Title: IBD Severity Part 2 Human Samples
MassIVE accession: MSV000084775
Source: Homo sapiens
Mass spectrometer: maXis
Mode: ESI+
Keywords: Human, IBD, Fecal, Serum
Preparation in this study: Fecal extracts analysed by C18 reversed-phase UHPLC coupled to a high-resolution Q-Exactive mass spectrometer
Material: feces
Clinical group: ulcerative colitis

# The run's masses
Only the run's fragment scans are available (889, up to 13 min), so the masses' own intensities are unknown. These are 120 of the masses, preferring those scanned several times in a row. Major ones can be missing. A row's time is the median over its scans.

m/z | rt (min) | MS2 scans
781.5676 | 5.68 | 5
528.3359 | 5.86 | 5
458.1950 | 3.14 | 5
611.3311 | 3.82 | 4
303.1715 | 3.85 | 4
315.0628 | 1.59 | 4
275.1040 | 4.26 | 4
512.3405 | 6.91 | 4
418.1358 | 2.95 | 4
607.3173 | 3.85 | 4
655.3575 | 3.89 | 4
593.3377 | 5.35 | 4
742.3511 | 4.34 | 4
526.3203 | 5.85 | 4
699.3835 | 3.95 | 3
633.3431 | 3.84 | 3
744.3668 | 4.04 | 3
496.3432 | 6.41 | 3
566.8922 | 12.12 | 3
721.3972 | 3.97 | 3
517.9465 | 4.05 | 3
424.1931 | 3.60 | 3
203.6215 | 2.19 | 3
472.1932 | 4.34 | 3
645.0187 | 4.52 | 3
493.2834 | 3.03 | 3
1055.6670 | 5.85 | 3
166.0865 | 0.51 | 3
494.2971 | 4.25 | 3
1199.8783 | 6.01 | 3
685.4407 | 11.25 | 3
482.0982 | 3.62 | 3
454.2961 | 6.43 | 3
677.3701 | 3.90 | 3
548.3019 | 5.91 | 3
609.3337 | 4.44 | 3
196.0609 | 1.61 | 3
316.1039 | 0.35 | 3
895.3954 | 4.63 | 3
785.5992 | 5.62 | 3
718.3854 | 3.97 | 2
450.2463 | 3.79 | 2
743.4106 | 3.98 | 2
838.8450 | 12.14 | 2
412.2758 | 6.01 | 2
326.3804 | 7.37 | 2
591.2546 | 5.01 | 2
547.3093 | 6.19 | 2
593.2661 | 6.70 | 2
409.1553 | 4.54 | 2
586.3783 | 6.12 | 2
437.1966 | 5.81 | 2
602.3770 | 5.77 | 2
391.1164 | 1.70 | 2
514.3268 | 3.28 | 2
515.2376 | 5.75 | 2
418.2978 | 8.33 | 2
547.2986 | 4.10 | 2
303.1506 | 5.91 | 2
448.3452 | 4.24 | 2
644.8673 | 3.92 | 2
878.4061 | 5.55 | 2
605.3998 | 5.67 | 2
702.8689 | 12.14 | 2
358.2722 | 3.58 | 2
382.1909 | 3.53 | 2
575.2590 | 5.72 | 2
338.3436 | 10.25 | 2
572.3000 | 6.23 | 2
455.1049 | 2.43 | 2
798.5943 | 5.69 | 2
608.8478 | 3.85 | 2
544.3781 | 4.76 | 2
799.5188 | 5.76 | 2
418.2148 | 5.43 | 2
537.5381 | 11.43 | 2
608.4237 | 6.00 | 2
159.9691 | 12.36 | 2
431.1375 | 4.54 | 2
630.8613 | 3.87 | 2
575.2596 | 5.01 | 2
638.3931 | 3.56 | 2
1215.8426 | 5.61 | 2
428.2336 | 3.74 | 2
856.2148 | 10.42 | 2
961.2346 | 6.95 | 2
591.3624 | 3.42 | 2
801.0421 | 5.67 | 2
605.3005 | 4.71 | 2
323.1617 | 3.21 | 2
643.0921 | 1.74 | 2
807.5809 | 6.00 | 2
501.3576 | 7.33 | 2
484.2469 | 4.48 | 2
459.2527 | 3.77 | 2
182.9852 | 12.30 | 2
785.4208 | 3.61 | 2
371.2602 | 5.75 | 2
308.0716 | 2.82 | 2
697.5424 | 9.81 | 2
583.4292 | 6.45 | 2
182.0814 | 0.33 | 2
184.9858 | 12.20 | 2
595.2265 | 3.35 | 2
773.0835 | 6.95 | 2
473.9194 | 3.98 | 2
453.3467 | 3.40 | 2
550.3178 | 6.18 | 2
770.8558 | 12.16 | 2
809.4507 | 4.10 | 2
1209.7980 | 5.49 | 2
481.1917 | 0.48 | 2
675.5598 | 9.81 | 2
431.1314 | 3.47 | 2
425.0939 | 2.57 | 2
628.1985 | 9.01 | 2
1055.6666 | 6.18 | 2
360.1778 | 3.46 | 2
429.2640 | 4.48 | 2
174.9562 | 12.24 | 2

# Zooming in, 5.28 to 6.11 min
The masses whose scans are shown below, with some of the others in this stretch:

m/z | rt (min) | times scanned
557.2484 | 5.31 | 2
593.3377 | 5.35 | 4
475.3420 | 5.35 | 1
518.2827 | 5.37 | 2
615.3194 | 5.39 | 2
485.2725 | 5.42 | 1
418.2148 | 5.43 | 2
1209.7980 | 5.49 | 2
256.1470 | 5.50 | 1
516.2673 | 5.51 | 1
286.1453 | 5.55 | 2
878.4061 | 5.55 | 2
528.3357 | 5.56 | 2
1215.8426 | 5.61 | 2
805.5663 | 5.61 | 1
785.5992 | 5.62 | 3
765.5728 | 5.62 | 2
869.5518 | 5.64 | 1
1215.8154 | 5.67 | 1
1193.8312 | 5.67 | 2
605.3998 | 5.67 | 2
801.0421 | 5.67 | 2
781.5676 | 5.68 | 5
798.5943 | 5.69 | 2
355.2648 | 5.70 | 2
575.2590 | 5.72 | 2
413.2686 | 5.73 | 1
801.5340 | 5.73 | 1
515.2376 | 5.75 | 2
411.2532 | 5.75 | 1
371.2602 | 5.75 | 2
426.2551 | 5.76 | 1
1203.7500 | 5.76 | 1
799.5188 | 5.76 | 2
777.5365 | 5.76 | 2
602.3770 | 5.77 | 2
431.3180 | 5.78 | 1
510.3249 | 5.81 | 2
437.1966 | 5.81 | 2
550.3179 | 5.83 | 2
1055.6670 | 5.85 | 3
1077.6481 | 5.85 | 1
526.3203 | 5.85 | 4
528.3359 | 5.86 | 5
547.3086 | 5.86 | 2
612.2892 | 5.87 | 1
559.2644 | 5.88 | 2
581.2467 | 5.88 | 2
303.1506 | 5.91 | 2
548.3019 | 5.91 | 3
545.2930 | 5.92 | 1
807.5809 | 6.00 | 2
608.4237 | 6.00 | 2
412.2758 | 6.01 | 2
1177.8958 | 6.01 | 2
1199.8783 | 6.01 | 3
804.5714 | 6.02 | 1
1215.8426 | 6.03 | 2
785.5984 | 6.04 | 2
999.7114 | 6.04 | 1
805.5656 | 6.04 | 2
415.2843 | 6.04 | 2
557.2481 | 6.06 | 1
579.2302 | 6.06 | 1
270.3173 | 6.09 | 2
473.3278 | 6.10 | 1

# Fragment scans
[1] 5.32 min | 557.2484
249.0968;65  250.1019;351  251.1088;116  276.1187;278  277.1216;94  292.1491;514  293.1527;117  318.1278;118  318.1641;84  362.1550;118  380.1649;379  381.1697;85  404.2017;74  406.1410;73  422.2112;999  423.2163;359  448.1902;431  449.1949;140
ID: [M+H]+ of C33H33FN2O5; a weak lead is O-Hydroxyatorvastatin lactone, CC(C)c1c(C(=O)Nc2ccccc2O)c(-c2ccccc2)c(-c2ccc(F)cc2)n1CCC1CC(O)CC(=O)O1 or something close to it. Class: Pyrroles.
Peaks: 404.2017: C26H27FNO2+; 362.1550: C23H21FNO2+; 318.1641: C22H21FN+; 292.1491: C20H19FN+; 251.1088: C17H14FN+•; 250.1019: C17H13FN+
Possible structures for C33H33FN2O5 [M+H]+ (probability): O-Hydroxyatorvastatin lactone, CC(C)c1c(C(=O)Nc2ccccc2O)c(-c2ccccc2)c(-c2ccc(F)cc2)n1CCC1CC(O)CC(=O)O1 (0.14); P-Hydroxyatorvastatin lactone, CC(C)c1c(C(=O)Nc2ccc(O)cc2)c(-c2ccccc2)c(-c2ccc(F)cc2)n1CCC1CC(O)CC(=O)O1 (0.09); none of these (0.77)

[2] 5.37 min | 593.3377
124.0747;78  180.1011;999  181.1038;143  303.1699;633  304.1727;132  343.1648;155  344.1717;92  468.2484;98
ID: Tentatively Urobilinogen, CCC1=C(C)C(Cc2[nH]c(Cc3[nH]c(CC4NC(=O)C(C)=C4CC)c(C)c3CCC(=O)O)c(CCC(=O)O)c2C)NC1=O (C33H44N4O6, [M+H]+).
Peaks: 344.1717: C22H22N3O+; 303.1699: C17H23N2O3+; 180.1011: C10H14NO2+; 124.0747: C7H10NO+
Possible structures for C33H44N4O6 [M+H]+ (probability): Urobilinogen, CCC1=C(C)C(Cc2[nH]c(Cc3[nH]c(CC4NC(=O)C(C)=C4CC)c(C)c3CCC(=O)O)c(CCC(=O)O)c2C)NC1=O (0.65); CCC1=C(C)C(Cc2[nH]c(Cc3[nH]c(CC4NC(=O)C(CC)=C4C)c(C)c3CCC(=O)O)c(CCC(=O)O)c2C)NC1=O (0.06); none of these (0.29)

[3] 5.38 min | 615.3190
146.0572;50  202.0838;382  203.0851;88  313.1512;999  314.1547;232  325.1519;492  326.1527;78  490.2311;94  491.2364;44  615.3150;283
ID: Elutes with scan 2, and the two masses fit one molecule, C33H44N4O6, as [M+H]+ there and [M+Na]+ here. Tentatively Urobilinogen, CCC1=C(C)C(Cc2[nH]c(Cc3[nH]c(CC4NC(=O)C(C)=C4CC)c(C)c3CCC(=O)O)c(CCC(=O)O)c2C)NC1=O (C33H44N4O6, [M+Na]+).
Peaks: 615.3150: precursor; 146.0572: C7H9NNaO+
Possible structures for C33H44N4O6 [M+Na]+ (probability): Urobilinogen, CCC1=C(C)C(Cc2[nH]c(Cc3[nH]c(CC4NC(=O)C(C)=C4CC)c(C)c3CCC(=O)O)c(CCC(=O)O)c2C)NC1=O (0.55); CCC1=C(C)C(Cc2[nH]c(Cc3[nH]c(CC4NC(=O)C(CC)=C4C)c(C)c3CCC(=O)O)c(CCC(=O)O)c2C)NC1=O (0.16); none of these (0.29)

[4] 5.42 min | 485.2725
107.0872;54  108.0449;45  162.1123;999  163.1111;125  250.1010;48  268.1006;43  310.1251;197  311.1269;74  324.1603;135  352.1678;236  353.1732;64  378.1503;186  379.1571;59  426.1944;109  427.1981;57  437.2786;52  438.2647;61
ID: Precursor loses C3H9N to 426.1944. Fragments with one fitting formula: 162.1123 C7H16NO3+.

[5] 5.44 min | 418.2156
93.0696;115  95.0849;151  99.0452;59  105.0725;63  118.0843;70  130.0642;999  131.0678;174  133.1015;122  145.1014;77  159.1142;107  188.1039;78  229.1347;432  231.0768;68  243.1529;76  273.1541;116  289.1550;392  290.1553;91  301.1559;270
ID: C25H28N3O3+; most likely C25H27N3O3 as [M+H]+. No structure assigned.
Peaks: 301.1559: C22H21O+; 133.1015: C10H13+; 130.0642: C9H8N+; 95.0849: C7H11+; 93.0696: C7H9+

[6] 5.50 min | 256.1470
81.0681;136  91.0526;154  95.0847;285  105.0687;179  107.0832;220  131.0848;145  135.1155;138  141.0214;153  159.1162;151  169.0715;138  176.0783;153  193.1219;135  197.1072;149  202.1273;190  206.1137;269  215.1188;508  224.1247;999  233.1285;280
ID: Fragments with one fitting formula: 135.1155 C10H15+, 105.0687 C8H9+, 95.0847 C7H11+.

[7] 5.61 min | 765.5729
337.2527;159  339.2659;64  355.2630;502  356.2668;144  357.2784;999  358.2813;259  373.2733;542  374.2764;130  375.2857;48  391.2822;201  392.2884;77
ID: Tentative composition C48H77O7+.
Peaks: 391.2822: C24H39O4+; 375.2857: C24H39O3+; 373.2733: C24H37O3+; 357.2784: C24H37O2+; 355.2630: C24H35O2+; 339.2659: C24H35O+; 337.2527: C24H33O+

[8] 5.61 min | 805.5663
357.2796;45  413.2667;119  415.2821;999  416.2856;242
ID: Tentative composition C48H78NaO8+. Class: Steroids and steroid derivatives.
Peaks: 413.2667: C26H37O4+
Possible structures for C48H78O8 [M+Na]+ (probability): CC(CCC(=O)OC1CCC2(C)C(C1)CC(O)C1C2CC(O)C2(C)C(C(C)CCC(=O)O)CCC12)C1CCC2C3CCC4CC(O)CCC4(C)C3CC(O)C12C (0.13); CC(CCC(=O)OC1CCC2(C)C(C1)CC(O)C1C2CC(O)C2(C)C(C(C)CCC(=O)O)CCC12)C1CCC2C3C(O)CC4CC(O)CCC4(C)C3CCC12C (0.11); none of these (0.76)

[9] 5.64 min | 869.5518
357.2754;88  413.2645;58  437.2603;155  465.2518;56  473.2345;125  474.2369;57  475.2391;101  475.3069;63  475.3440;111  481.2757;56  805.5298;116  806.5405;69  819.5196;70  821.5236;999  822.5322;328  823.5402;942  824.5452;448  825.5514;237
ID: Precursor loses CO2 to 825.5514, CH2O2 to 823.5402, CH2O2 + H2O to 805.5298.

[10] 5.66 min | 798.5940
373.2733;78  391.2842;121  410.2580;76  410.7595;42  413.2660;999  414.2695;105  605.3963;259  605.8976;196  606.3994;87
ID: Tentative composition C48H80NO8+. Another ion of the same compound would help confirm this.
Peaks: 413.2660: C26H37O4+; 373.2733: C24H37O3+

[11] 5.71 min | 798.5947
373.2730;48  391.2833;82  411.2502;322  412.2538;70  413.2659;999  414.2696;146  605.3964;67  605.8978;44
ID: Tentative composition C48H80NO8+. Another ion of the same compound would help confirm this.
Peaks: 413.2659: C26H37O4+; 411.2502: C26H35O4+; 391.2833: C24H39O4+; 373.2730: C24H37O3+

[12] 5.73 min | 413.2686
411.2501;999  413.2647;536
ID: Composition C24H38NaO4+; not identified further. This scan alone may not settle the call.

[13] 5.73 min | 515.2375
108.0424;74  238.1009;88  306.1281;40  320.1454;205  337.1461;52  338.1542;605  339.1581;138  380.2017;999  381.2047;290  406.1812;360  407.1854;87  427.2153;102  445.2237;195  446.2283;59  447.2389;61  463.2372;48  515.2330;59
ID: C31H32FN2O4+; most likely C31H31FN2O4 as [M+H]+. No structure assigned.
Peaks: 515.2330: precursor; 380.2017: C24H27FNO2+; 306.1281: C20H17FNO+; 238.1009: C16H13FN+
Possible structures for C31H31FN2O4 [M+H]+ (probability): CC(C)c1c(C(=O)Nc2ccc(O)cc2)c(-c2ccccc2)c(-c2ccc(F)cc2)n1CCCCC(=O)O (in silico) (0.16); none of these (0.84)

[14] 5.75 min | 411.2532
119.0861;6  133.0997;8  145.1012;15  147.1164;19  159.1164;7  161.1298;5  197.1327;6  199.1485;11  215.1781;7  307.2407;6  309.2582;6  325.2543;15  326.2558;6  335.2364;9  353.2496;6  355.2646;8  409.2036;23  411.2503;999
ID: Composition C24H36NaO4+; not identified further. Class: Steroids and steroid derivatives.
Peaks: 411.2503: precursor; 335.2364: C24H31O+; 307.2407: C23H31+; 215.1781: C16H23+; 159.1164: C12H15+; 147.1164: C11H15+; 145.1012: C11H13+; 133.0997: C10H13+

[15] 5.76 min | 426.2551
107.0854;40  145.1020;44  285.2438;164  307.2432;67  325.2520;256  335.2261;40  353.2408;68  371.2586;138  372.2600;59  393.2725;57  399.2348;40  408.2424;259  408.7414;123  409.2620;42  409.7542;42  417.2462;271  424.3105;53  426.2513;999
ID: Fragments with one fitting formula: 107.0854 C8H11+.

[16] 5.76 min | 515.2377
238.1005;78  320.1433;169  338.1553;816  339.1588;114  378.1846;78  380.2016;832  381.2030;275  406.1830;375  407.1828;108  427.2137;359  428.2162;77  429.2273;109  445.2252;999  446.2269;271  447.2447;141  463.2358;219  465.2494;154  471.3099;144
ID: C31H32FN2O4+; most likely C31H31FN2O4 as [M+H]+. No structure assigned.
Peaks: 407.1828: C28H25NO2+•; 406.1830: C28H23FN2+•; 380.2016: C24H27FNO2+; 338.1553: C21H21FNO2+; 238.1005: C16H13FN+

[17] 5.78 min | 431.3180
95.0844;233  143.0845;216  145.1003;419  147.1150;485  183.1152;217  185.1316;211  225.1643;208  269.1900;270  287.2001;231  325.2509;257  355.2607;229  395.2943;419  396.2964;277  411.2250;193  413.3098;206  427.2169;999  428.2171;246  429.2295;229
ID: Composition C27H43O4+; not identified further.
Peaks: 395.2943: C27H39O2+ loss of 2 H2O; 355.2607: C24H35O2+ loss of C3H8O2; 325.2509: C23H33O+; 287.2001: C19H27O2+; 269.1900: C19H25O+; 185.1316: C14H17+; 183.1152: C14H15+; 147.1150: C11H15+; 145.1003: C11H13+; 143.0845: C11H11+; 95.0844: C7H11+
Possible structures (probability): CC(CCCC(C)C1CCC2C3C(O)CC4CC(O)C(O)CC4(C)C3CC(O)C12C)C(=O)O as [M+H-2H2O]+ (0.13); CC1=C(CCC(C)CO)OC2CC3C4CCC5CC(O)CCC5(C)C4CC(=O)C3(C)C12 as [M+H]+ (0.05); none of these (0.82)

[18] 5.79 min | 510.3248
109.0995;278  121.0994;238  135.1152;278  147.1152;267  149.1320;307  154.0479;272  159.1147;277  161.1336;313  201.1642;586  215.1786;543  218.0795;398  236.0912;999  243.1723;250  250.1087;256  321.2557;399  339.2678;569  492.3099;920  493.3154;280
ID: Tentative composition C31H44NO5+.
Peaks: 492.3099: C31H42NO4+ loss of H2O; 339.2678: C24H35O+; 321.2557: C24H33+; 243.1723: C17H23O+; 236.0912: C12H14NO4+; 218.0795: C12H12NO3+; 215.1786: C16H23+; 159.1147: C12H15+; 154.0479: C7H8NO3+; 149.1320: C11H17+; 147.1152: C11H15+; 135.1152: C10H15+; 121.0994: C9H13+; 109.0995: C8H13+

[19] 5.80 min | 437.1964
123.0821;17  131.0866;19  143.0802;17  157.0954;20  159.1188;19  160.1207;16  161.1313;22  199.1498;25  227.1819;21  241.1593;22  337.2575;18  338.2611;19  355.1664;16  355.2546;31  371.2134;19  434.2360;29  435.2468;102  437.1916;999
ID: Tentative composition C24H30NaO6+. This scan alone may not settle the call.

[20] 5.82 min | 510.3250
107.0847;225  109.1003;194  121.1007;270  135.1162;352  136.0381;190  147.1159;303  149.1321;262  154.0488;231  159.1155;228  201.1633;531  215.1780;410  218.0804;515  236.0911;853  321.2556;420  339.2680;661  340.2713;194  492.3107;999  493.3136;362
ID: Tentative composition C31H44NO5+.
Peaks: 492.3107: C31H42NO4+ loss of H2O; 339.2680: C24H35O+; 321.2556: C24H33+; 236.0911: C12H14NO4+; 218.0804: C12H12NO3+; 215.1780: C16H23+; 201.1633: C15H21+; 159.1155: C12H15+; 154.0488: C7H8NO3+; 149.1321: C11H17+; 147.1159: C11H15+; 136.0381: C7H6NO2+; 135.1162: C10H15+; 121.1007: C9H13+; 109.1003: C8H13+; 107.0847: C8H11+

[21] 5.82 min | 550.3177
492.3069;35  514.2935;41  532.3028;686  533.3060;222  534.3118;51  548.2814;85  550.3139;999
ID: C31H45NNaO6+; most likely C31H45NO6 as [M+Na]+. No structure assigned. This scan alone may not settle the call.
Peaks: 550.3139: precursor; 532.3028: C31H43NNaO5+ loss of H2O
Possible structures for C31H45NO6 [M+Na]+ (probability): CC(CCC(=O)Nc1ccc(O)c(C(=O)O)c1)C1CCC2C3CCC4CC(O)CCC4(C)C3CC(O)C12C (in silico) (0.13); CC(CCC(=O)Nc1ccc(O)c(C(=O)O)c1)C1CCC2C3C(O)CC4CC(O)CCC4(C)C3CCC12C (0.04); none of these (0.83)

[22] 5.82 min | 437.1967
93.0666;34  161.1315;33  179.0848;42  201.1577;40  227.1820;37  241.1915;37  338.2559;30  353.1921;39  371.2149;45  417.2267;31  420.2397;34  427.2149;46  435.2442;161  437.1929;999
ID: Tentative composition C24H30NaO6+. This scan alone may not settle the call.

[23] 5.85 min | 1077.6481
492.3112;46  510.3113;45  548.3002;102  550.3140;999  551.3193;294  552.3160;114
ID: Elutes with scan 21, and the two masses fit one molecule, C31H45NO6, as [M+Na]+ there and [2M+Na]+ here. That would make the ion C62H90N2NaO12+.

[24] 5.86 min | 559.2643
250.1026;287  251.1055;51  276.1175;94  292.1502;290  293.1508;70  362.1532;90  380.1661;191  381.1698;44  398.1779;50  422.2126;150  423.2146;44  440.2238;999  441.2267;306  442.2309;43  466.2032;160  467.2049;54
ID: C33H36FN2O5+; most likely C33H35FN2O5 as [M+H]+. No structure assigned.
Peaks: 380.1661: C26H21FN2+•; 276.1175: C19H15FN+; 250.1026: C17H13FN+

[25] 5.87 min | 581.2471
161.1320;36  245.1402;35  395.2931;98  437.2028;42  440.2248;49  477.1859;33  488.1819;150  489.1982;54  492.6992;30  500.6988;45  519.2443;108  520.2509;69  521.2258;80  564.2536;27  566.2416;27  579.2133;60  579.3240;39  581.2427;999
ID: Comes out with scan 24, and the two masses fit one molecule, C33H35FN2O5, as [M+H]+ there and [M+Na]+ here. The ion is then C33H35FN2NaO5+.

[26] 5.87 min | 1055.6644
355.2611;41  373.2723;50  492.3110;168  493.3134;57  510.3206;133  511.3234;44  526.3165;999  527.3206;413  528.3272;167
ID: Comes out with scan 21, and together they fit one molecule, C31H45NO6, as [M+Na]+ there and [2M+H]+ here. That would make the ion C62H91N2O12+.

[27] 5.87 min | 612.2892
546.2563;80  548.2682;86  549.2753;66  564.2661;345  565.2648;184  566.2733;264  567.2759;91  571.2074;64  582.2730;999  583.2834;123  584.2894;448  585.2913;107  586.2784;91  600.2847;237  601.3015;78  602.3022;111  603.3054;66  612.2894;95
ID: Precursor loses CO to 584.2894, CH2O to 582.2730.

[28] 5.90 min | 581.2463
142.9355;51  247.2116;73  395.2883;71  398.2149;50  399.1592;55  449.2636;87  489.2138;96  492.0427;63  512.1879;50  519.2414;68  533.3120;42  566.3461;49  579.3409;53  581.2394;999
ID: Comes out with scan 24, and together they fit one molecule, C33H35FN2O5, as [M+H]+ there and [M+Na]+ here. That would make the ion C33H35FN2NaO5+.

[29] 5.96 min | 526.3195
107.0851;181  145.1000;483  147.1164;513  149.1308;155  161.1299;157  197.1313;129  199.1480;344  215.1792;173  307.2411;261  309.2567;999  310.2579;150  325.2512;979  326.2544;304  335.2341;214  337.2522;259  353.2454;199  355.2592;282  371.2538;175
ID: Fragments with one fitting formula: 147.1164 C11H15+, 145.1000 C11H13+, 107.0851 C8H11+.

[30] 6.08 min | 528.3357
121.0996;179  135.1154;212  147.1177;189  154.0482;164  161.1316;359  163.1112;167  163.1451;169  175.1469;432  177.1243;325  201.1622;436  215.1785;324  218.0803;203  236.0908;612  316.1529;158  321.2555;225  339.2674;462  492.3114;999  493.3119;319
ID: This mass peaks at the same time as that of scan 21, and together they fit one molecule, C31H45NO6, as [M+Na]+ there and [M+H]+ here. That would make the ion C31H46NO6+.
Peaks: 339.2674: C24H35O+; 321.2555: C24H33+; 316.1529: C18H22NO4+; 236.0908: C12H14NO4+; 218.0803: C12H12NO3+; 215.1785: C16H23+; 201.1622: C15H21+; 175.1469: C13H19+; 163.1112: C11H15O+; 161.1316: C12H17+; 154.0482: C7H8NO3+; 135.1154: C10H15+; 121.0996: C9H13+
Possible structures for C31H45NO6 [M+H]+ (probability): CC(CCC(=O)Nc1ccc(O)c(C(=O)O)c1)C1CCC2C3CCC4CC(O)CCC4(C)C3CC(O)C12C (in silico) (0.18); CC(CCC(=O)Nc1ccc(O)c(C(=O)O)c1)C1CCC2C3C(O)CC4CC(O)CCC4(C)C3CCC12C (0.06); none of these (0.76)

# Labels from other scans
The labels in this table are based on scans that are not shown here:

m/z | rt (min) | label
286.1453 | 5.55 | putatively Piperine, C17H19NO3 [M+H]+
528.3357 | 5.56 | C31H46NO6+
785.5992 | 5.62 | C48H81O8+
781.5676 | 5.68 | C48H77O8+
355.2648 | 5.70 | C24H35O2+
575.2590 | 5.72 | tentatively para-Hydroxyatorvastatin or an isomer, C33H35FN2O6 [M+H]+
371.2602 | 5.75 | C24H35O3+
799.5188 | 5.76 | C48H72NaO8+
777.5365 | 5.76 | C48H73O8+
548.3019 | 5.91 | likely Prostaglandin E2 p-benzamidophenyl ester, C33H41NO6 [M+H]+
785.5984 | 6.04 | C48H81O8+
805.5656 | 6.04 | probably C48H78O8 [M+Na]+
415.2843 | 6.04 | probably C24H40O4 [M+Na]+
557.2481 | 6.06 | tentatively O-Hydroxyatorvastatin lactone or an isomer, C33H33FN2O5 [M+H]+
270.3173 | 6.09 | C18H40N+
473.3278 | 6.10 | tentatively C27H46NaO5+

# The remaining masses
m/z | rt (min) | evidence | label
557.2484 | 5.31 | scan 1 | tentatively O-Hydroxyatorvastatin lactone or an isomer, C33H33FN2O5 [M+H]+
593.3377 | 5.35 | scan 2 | tentatively Urobilinogen, C33H44N4O6 [M+H]+
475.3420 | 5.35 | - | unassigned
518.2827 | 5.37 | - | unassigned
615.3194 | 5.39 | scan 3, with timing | probably [M+Na]+ of the molecule that gives 593.3377 (tentatively Urobilinogen)
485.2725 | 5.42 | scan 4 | unassigned
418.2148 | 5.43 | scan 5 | probably C25H27N3O3 [M+H]+
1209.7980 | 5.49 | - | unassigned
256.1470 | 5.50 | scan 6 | unassigned
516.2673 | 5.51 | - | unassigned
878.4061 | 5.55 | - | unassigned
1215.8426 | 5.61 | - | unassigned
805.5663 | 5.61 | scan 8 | tentatively C48H78NaO8+
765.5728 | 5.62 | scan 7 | tentatively C48H77O7+
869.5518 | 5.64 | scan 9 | unassigned
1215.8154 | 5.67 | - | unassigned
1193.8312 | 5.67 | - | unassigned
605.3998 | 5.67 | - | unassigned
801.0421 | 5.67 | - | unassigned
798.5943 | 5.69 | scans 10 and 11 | tentatively C48H80NO8+
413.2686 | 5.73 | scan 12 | probably C24H38NaO4+
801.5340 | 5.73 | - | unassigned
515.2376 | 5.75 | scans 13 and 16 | probably C31H31FN2O4 [M+H]+
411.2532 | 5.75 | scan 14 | C24H36NaO4+
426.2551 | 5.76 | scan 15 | unassigned
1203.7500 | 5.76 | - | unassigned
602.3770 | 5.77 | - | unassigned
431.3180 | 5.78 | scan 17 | C27H43O4+
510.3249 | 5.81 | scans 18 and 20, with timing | probably [M+H-H2O]+ of the molecule that gives 528.3359 (C31H45NO6)
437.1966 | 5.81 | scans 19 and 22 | tentatively C24H30NaO6+
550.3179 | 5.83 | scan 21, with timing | probably [M+Na]+ of the molecule that gives 528.3359 (C31H45NO6)
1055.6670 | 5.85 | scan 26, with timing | probably [2M+H]+ of the molecule that gives 528.3359 (C31H45NO6)
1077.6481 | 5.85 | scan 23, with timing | probably [2M+Na]+ of the molecule that gives 528.3359 (C31H45NO6)
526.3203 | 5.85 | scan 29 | unassigned
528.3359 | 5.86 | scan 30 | probably C31H45NO6 [M+H]+
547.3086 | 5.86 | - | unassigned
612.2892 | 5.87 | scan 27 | unassigned
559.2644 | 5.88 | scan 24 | probably C33H35FN2O5 [M+H]+
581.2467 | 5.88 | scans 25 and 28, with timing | probably [M+Na]+ of the molecule that gives 559.2644 (C33H35FN2O5)
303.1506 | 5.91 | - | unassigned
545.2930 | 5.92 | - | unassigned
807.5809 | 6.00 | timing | probably [2M+Na]+ of the molecule that gives 415.2843 (C24H40O4)
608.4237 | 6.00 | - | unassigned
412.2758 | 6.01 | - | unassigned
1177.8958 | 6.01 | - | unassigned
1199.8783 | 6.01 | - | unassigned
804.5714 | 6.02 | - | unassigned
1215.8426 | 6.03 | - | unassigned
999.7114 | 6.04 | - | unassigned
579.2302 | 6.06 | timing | probably [M+Na]+ of the molecule that gives 557.2481 (tentatively O-Hydroxyatorvastatin lactone or an isomer)

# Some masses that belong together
- At 5.35 min, 2 masses probably come from one molecule, tentatively Urobilinogen (C33H44N4O6): 593.3377 [M+H]+ and 615.3194 [M+Na]+.
- At 5.86 min, 5 masses probably come from one molecule, C31H45NO6: 528.3359 [M+H]+, 550.3179 [M+Na]+, 510.3249 [M+H-H2O]+, 1055.6670 [2M+H]+ and 1077.6481 [2M+Na]+.
- At 5.88 min, 2 masses probably come from one molecule, C33H35FN2O5: 559.2644 [M+H]+ and 581.2467 [M+Na]+.
- At 6.04 min, 2 masses probably come from one molecule, C24H40O4: 415.2843 [M+Na]+ and 807.5809 [2M+Na]+.
- At 6.06 min, 2 masses probably come from one molecule, tentatively O-Hydroxyatorvastatin lactone or an isomer (C33H33FN2O5): 557.2481 [M+H]+ and 579.2302 [M+Na]+.